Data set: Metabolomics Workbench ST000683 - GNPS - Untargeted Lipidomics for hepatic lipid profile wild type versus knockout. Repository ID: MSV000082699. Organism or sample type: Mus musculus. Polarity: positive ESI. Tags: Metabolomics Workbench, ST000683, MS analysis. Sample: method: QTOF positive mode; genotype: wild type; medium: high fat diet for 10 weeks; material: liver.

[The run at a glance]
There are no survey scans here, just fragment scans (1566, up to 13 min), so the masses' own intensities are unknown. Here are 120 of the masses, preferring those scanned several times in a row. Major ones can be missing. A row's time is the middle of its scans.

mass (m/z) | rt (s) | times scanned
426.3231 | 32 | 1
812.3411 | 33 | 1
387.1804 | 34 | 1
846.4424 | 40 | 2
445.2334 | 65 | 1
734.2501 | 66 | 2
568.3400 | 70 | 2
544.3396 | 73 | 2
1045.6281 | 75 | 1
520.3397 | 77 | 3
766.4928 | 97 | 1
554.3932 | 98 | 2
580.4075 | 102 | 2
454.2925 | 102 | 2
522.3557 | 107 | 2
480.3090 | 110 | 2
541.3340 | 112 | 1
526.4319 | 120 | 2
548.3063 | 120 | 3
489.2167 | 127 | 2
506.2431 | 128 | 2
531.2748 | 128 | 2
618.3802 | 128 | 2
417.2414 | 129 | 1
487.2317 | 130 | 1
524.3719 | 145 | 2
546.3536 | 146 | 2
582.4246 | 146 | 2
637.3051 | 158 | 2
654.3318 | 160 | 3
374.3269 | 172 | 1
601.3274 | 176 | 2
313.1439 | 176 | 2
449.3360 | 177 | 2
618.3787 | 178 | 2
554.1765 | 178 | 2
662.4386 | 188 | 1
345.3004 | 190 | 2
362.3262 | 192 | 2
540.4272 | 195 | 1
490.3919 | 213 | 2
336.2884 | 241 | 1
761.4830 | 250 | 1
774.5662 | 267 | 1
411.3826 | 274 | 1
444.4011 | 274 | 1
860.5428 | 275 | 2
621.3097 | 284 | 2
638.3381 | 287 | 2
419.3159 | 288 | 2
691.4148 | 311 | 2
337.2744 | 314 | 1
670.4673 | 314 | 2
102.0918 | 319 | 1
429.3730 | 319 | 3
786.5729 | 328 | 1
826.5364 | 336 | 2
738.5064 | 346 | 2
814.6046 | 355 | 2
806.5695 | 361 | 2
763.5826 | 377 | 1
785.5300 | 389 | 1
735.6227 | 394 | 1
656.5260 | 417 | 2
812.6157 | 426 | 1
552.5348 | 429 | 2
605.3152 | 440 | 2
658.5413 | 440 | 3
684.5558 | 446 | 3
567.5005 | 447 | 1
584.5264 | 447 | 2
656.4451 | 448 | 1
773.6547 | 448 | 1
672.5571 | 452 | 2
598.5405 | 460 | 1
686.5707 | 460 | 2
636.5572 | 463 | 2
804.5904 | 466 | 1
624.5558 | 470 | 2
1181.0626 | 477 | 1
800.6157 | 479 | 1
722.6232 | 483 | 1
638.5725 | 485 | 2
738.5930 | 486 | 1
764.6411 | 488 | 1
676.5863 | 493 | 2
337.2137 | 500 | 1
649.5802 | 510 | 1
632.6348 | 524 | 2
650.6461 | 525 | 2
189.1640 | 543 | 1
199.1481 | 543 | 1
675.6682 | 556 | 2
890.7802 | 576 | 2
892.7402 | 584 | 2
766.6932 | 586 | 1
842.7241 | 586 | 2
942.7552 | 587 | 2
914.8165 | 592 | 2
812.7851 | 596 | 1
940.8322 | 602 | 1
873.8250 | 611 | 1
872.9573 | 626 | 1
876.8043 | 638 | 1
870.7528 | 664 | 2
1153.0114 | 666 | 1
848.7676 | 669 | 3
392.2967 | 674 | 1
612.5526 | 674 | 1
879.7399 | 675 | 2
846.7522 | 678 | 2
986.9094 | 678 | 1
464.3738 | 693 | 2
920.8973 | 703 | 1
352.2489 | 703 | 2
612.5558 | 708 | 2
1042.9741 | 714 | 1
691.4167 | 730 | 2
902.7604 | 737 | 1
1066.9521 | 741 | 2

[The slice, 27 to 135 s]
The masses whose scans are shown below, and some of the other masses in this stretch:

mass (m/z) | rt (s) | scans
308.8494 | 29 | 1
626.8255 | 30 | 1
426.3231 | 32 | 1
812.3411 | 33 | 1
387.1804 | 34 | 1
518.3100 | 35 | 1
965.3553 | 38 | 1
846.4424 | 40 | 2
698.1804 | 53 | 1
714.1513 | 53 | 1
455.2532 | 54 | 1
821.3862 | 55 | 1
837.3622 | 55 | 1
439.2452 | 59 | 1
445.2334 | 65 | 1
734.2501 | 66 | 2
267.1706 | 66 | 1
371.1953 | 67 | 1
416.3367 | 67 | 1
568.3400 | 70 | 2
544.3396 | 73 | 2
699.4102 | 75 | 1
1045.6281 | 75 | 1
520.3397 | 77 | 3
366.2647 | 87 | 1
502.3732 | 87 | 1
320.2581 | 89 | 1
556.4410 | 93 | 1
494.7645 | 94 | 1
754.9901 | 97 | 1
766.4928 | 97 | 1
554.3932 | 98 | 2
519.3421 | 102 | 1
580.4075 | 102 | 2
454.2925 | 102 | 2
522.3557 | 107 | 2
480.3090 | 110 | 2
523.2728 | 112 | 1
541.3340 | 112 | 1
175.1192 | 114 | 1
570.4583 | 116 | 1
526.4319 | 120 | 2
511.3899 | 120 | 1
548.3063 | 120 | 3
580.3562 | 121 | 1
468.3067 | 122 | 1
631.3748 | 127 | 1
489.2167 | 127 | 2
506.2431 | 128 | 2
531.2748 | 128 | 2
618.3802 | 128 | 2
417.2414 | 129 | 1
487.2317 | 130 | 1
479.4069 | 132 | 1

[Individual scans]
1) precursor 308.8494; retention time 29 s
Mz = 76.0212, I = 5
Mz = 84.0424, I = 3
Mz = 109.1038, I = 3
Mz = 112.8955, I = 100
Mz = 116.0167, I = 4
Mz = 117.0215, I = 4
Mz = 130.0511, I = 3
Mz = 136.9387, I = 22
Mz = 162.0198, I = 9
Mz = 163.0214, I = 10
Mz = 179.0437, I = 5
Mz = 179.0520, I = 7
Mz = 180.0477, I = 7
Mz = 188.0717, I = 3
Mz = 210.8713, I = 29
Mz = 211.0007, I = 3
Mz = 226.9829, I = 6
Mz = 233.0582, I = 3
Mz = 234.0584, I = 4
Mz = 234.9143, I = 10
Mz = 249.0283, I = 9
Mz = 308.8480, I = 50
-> Likely inorganic or metal-containing ion. Estimated probability 0.80.

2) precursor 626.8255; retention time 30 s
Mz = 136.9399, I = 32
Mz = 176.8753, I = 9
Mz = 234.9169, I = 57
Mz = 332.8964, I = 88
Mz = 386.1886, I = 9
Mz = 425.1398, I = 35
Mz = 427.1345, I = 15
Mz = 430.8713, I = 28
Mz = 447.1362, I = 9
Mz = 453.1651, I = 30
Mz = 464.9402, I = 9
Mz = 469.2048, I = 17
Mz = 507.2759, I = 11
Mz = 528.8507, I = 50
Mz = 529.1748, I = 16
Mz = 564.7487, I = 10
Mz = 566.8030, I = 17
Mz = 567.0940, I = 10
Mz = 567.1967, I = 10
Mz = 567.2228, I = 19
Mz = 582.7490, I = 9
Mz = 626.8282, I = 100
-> Likely inorganic or metal-containing ion. This scan alone may not settle the call. Estimated probability 0.51.

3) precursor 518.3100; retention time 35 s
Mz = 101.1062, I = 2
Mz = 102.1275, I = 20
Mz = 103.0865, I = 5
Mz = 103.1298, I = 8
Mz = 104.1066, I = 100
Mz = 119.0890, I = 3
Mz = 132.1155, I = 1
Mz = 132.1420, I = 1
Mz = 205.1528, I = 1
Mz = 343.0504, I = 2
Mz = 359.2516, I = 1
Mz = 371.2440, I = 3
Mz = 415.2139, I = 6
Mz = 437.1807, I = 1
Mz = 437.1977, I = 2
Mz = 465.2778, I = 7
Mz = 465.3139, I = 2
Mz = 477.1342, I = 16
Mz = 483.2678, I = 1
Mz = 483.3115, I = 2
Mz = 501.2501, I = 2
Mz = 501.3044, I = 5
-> Small ions: 104.1066 C5H14NO+, 103.0865 C4H11N2O+, 102.1275 C6H16N+. Possible markers: 104.1066 (choline).

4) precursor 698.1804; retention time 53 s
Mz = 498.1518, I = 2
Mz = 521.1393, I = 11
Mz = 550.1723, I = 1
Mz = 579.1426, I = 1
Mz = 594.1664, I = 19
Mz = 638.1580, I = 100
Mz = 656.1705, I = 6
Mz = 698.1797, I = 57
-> Precursor loses C2H4O2 to 638.1580. Candidate ion formulas, none certain: C25H37N3O18P+ 0.09.

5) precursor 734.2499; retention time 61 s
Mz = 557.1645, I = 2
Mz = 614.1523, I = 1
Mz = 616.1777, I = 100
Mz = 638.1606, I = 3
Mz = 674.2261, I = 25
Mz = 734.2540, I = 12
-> Precursor loses C2H4O2 to 674.2261. Candidate ion formulas, none certain: C31H44NO19+ 0.19.

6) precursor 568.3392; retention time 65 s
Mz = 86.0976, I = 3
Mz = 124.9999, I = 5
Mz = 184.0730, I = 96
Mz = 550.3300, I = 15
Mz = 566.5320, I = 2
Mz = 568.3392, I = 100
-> Tentatively the lipid LPC 22:6 (C30H50NO7P, [M+H]+). Estimated probability 0.63.
Peak formulas, by exact mass:
- 568.3392 = C30H51NO7P+ precursor
- 550.3300 = C30H49NO6P+ loss of H2O
- 184.0730 = C5H15NO4P+
- 124.9999 = C2H6O4P+

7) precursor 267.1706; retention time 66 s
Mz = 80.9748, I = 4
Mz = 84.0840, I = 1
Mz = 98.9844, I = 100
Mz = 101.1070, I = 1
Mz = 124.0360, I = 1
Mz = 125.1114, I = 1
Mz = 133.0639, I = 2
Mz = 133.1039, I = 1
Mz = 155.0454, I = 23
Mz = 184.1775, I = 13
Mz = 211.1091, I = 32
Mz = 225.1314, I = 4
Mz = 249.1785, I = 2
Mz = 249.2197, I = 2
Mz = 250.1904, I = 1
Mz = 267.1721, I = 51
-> Precursor loses C4H8 to 211.1091. Candidate ion formulas, none certain: C12H28O4P+ 0.11.

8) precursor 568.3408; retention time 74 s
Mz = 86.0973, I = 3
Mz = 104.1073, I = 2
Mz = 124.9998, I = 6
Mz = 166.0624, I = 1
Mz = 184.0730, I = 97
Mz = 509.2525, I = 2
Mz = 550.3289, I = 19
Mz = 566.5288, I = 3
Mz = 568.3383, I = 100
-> [M+H]+ of LPC 22:6, C30H50NO7P; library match, given at the level the spectrum supports.
Peak formulas, by exact mass:
- 568.3383 = C30H51NO7P+ precursor
- 550.3289 = C30H49NO6P+ loss of H2O
- 184.0730 = C5H15NO4P+
- 166.0624 = C5H13NO3P+
- 124.9998 = C2H6O4P+
- 104.1073 = C5H14NO+
- 86.0973 = C5H12N+

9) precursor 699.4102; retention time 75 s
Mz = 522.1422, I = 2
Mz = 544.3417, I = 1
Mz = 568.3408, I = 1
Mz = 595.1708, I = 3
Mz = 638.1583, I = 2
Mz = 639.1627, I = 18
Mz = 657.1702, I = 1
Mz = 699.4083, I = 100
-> Best ion formula, uncertain: C35H64KO11+. This ion alone may not settle the call.

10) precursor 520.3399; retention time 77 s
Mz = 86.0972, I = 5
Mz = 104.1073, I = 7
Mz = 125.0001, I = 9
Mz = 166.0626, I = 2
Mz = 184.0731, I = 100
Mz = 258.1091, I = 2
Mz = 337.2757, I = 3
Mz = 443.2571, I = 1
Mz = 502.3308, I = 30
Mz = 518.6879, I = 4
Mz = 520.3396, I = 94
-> [M+H]+ of LPC 18:2, C26H50NO7P (rule-based lipid annotation).
Peak formulas, by exact mass:
- 520.3396 = C26H51NO7P+ precursor
- 502.3308 = C26H49NO6P+ loss of H2O
- 184.0731 = C5H15NO4P+
- 125.0001 = C2H6O4P+
- 104.1073 = C5H14NO+
- 86.0972 = C5H12N+

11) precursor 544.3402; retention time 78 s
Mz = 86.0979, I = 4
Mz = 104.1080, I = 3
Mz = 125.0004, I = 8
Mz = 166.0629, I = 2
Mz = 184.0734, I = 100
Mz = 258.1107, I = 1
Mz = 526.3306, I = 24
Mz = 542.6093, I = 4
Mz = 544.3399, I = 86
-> Lipid: LPC 20:4 (C28H50NO7P, [M+H]+). The chain is known only by its carbons and double bonds.
Peak formulas, by exact mass:
- 544.3399 = C28H51NO7P+ precursor
- 526.3306 = C28H49NO6P+ loss of H2O
- 184.0734 = C5H15NO4P+
- 125.0004 = C2H6O4P+

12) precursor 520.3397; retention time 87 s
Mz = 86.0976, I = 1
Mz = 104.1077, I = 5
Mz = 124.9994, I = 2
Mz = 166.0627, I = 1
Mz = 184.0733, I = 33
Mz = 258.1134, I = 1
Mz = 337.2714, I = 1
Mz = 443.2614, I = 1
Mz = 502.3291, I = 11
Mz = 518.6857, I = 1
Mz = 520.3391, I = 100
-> LPC 18:2, C26H50NO7P, [M+H]+; lysophosphatidylcholine by its class-specific fragments.
Peak formulas, by exact mass:
- 520.3391 = C26H51NO7P+ precursor
- 502.3291 = C26H49NO6P+ loss of H2O
- 184.0733 = C5H15NO4P+
- 124.9994 = C2H6O4P+
- 104.1077 = C5H14NO+

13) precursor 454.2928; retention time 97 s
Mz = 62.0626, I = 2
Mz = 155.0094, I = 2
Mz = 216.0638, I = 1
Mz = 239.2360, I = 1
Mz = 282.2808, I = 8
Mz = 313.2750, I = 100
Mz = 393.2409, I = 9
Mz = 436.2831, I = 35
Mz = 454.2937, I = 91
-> lysophosphatidylethanolamine; LPE 16:0; C21H44NO7P; [M+H]+. Branching and the place of the chain on the backbone are not determined.
Peak formulas, by exact mass:
- 454.2937 = C21H45NO7P+ precursor
- 436.2831 = C21H43NO6P+ loss of H2O
- 393.2409 = C19H38O6P+ loss of C2H7NO
- 313.2750 = C19H37O3+
- 282.2808 = C18H36NO+

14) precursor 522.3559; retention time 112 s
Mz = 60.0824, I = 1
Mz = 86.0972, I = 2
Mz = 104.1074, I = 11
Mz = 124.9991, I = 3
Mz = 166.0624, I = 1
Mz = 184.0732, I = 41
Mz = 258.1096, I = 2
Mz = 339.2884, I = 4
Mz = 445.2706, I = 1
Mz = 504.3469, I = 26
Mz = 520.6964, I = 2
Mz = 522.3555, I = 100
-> LPC 18:1, C26H52NO7P, [M+H]+; lysophosphatidylcholine by its class-specific fragments.
Peak formulas, by exact mass:
- 522.3555 = C26H53NO7P+ precursor
- 504.3469 = C26H51NO6P+ loss of H2O
- 339.2884 = C21H39O3+
- 184.0732 = C5H15NO4P+
- 124.9991 = C2H6O4P+
- 104.1074 = C5H14NO+
- 86.0972 = C5H12N+

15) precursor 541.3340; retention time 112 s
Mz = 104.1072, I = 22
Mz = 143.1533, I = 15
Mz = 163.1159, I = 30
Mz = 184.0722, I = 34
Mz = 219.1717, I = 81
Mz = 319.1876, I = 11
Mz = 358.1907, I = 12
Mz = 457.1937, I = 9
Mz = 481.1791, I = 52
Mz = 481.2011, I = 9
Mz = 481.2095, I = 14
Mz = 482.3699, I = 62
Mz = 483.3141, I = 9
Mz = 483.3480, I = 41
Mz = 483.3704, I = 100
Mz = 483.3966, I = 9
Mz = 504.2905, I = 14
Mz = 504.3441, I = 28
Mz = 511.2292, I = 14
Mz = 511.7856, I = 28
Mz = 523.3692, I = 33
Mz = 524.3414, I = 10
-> Small ions: 143.1533 C8H19N2+, 104.1072 C5H14NO+. Possible markers: 104.1072 (choline).

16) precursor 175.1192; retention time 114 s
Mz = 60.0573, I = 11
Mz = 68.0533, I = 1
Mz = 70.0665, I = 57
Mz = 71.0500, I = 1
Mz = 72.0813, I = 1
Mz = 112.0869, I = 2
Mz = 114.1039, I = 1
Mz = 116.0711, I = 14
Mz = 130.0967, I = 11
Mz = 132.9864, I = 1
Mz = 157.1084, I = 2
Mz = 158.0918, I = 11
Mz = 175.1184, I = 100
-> C6H14N4O2, seen as [M+H]+. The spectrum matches Arginine, N=C(N)NCCCC(N)C(=O)O (MSI level 2).
Peak formulas, by exact mass:
- 175.1184 = C6H15N4O2+ precursor
- 158.0918 = C6H12N3O2+ loss of NH3
- 157.1084 = C6H13N4O+ loss of H2O
- 130.0967 = C5H12N3O+ loss of CH3NO
- 116.0711 = C5H10NO2+ (piece *CCCC(N)C(=O)O)
- 112.0869 = C5H10N3+ loss of CH5NO2
- 72.0813 = C4H10N+
- 71.0500 = C4H7O+

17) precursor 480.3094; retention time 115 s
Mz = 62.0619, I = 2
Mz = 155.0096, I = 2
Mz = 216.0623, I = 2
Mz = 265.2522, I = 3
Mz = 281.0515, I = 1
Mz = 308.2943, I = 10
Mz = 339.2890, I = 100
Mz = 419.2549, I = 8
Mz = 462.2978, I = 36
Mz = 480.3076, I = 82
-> Level 3: LPE 18:1 | C23H46NO7P | [M+H]+.
Peak formulas, by exact mass:
- 480.3076 = C23H47NO7P+ precursor
- 462.2978 = C23H45NO6P+ loss of H2O
- 419.2549 = C21H40O6P+ loss of C2H7NO
- 339.2890 = C21H39O3+
- 308.2943 = C20H38NO+

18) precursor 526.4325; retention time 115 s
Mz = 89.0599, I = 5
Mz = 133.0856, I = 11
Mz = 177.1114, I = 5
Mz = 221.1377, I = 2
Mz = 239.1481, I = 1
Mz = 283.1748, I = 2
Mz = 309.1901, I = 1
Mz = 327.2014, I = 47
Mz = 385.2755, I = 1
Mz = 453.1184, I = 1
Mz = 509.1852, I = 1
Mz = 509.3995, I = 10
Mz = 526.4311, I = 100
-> C27H60NO8+; most likely C27H56O8 as [M+NH4]+. No structure assigned. Estimated probability 0.92.
Peak formulas, by exact mass:
- 526.4311 = C27H60NO8+ precursor
- 327.2014 = C14H31O8+
- 283.1748 = C12H27O7+

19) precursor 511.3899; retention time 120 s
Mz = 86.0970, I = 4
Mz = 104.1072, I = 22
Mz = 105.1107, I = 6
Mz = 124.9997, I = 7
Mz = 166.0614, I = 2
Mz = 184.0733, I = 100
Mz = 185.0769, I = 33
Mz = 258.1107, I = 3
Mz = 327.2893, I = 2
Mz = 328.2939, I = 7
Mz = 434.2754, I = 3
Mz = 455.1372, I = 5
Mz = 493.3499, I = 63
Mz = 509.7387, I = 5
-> C25H56N2O6P+; most likely C25H52NO6P as [M+NH4]+. No structure assigned. Estimated probability 0.75.
Peak formulas, by exact mass:
- 184.0733 = C5H15NO4P+
- 124.9997 = C2H6O4P+
- 104.1072 = C5H14NO+

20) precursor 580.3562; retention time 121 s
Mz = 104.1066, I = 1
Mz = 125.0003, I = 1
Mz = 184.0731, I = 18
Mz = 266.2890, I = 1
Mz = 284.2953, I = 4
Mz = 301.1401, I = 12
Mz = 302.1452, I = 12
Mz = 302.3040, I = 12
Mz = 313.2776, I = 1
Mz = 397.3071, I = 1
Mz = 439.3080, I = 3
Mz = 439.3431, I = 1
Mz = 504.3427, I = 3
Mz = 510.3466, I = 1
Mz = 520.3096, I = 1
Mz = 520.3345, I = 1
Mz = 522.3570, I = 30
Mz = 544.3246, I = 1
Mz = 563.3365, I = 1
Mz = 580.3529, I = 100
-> Candidate ion formulas, none certain: C28H56NO7P2+ 0.09.

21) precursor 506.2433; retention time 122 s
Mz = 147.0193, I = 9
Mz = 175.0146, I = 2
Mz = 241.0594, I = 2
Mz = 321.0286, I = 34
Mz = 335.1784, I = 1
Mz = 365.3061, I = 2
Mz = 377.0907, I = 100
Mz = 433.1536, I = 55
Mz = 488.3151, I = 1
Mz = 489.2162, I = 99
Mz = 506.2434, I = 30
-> C23H42NO7P2+; most likely C23H38O7P2 as [M+NH4]+. No structure assigned. Estimated probability 0.81.
Candidates for C23H38O7P2 [M+NH4]+, with the chance of each:
- CC(C)(C)c1cc(C(C)(C)C)c(OP2OCC3(CO2)COP(=O)(O)OC3)c(C(C)(C)C)c1 (in silico) 18%
- something else 82%
Peak formulas, by exact mass:
- 506.2434 = C23H42NO7P2+ precursor
- 489.2162 = C23H39O7P2+ loss of NH3
- 433.1536 = C19H31O7P2+ loss of C4H11N
- 377.0907 = C15H23O7P2+
- 321.0286 = C11H15O7P2+
- 147.0193 = C5H8O3P+

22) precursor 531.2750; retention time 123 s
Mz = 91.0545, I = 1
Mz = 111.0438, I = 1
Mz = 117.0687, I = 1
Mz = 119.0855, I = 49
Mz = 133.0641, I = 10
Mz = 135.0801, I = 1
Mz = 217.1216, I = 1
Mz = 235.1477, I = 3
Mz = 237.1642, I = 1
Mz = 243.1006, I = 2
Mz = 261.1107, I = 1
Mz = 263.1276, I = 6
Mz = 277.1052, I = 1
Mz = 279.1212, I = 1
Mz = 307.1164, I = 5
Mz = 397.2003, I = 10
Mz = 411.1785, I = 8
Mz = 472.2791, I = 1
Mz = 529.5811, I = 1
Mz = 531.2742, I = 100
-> Best ion formula, uncertain: C33H39O6+. This ion alone may not settle the call. Estimated probability 0.58.
Peak formulas, by exact mass:
- 531.2742 = C33H39O6+ precursor
- 411.1785 = C24H27O6+
- 397.2003 = C24H29O5+
- 307.1164 = C16H19O6+
- 263.1276 = C15H19O4+
- 243.1006 = C15H15O3+
- 235.1477 = C18H19+
- 133.0641 = C9H9O+
- 119.0855 = C9H11+

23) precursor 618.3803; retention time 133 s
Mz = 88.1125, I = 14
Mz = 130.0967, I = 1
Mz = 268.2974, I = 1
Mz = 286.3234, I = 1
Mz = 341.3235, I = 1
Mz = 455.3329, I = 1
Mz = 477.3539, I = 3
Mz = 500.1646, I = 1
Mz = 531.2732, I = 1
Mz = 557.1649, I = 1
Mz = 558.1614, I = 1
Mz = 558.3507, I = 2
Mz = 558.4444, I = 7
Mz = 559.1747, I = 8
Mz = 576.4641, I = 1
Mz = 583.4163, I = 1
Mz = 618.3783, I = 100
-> Small ions: 130.0967 C5H12N3O+, 88.1125 C5H14N+.

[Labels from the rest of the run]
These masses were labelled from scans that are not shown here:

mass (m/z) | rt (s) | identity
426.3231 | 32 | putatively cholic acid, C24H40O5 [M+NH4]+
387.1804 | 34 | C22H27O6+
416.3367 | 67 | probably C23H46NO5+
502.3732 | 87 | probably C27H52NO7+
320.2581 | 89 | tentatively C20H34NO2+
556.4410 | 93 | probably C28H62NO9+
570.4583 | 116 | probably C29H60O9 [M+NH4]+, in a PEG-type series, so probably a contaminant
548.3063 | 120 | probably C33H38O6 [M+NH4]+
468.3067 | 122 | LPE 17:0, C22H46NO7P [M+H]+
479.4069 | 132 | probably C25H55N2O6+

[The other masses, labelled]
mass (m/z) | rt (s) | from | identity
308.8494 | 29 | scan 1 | probably an inorganic or metal-containing ion
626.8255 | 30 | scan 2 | probably an inorganic or metal-containing ion
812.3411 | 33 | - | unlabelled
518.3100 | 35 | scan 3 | unlabelled
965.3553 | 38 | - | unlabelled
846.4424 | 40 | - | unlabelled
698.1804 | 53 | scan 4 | unlabelled
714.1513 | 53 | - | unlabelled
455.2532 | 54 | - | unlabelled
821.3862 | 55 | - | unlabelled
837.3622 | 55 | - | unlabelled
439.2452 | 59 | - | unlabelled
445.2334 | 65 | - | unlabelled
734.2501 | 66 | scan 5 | unlabelled
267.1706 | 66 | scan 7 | unlabelled
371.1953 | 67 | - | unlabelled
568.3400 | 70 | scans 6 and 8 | putatively LPC 22:6, C30H50NO7P [M+H]+
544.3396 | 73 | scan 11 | LPC 20:4, C28H50NO7P [M+H]+
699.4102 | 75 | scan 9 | tentatively C35H64KO11+
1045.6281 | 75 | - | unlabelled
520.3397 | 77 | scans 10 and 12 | LPC 18:2, C26H50NO7P [M+H]+
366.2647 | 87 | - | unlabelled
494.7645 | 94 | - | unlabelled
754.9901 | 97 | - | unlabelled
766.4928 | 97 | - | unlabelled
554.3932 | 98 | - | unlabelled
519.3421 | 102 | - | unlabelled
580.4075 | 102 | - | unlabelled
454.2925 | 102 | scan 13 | LPE 16:0, C21H44NO7P [M+H]+
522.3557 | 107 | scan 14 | LPC 18:1, C26H52NO7P [M+H]+
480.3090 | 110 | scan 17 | LPE 18:1, C23H46NO7P [M+H]+
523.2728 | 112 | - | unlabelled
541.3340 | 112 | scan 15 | unlabelled
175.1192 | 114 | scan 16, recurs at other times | putatively Arginine, C6H14N4O2 [M+H]+ (perhaps background, or a peak's tail)
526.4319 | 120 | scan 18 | probably C27H56O8 [M+NH4]+, in a PEG-type series, so probably a contaminant
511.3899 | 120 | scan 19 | probably C25H52NO6P [M+NH4]+
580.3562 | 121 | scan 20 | unlabelled
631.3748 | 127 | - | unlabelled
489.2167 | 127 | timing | probably [M+H]+ of the molecule that gives 506.2431 (C23H38O7P2)
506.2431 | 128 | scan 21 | probably C23H38O7P2 [M+NH4]+
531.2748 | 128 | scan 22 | tentatively C33H39O6+
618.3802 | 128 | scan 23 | unlabelled
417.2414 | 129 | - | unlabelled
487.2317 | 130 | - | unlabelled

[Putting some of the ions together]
- At 128 s, 2 masses probably come from one molecule, C23H38O7P2: 506.2431 [M+NH4]+ and 489.2167 [M+H]+.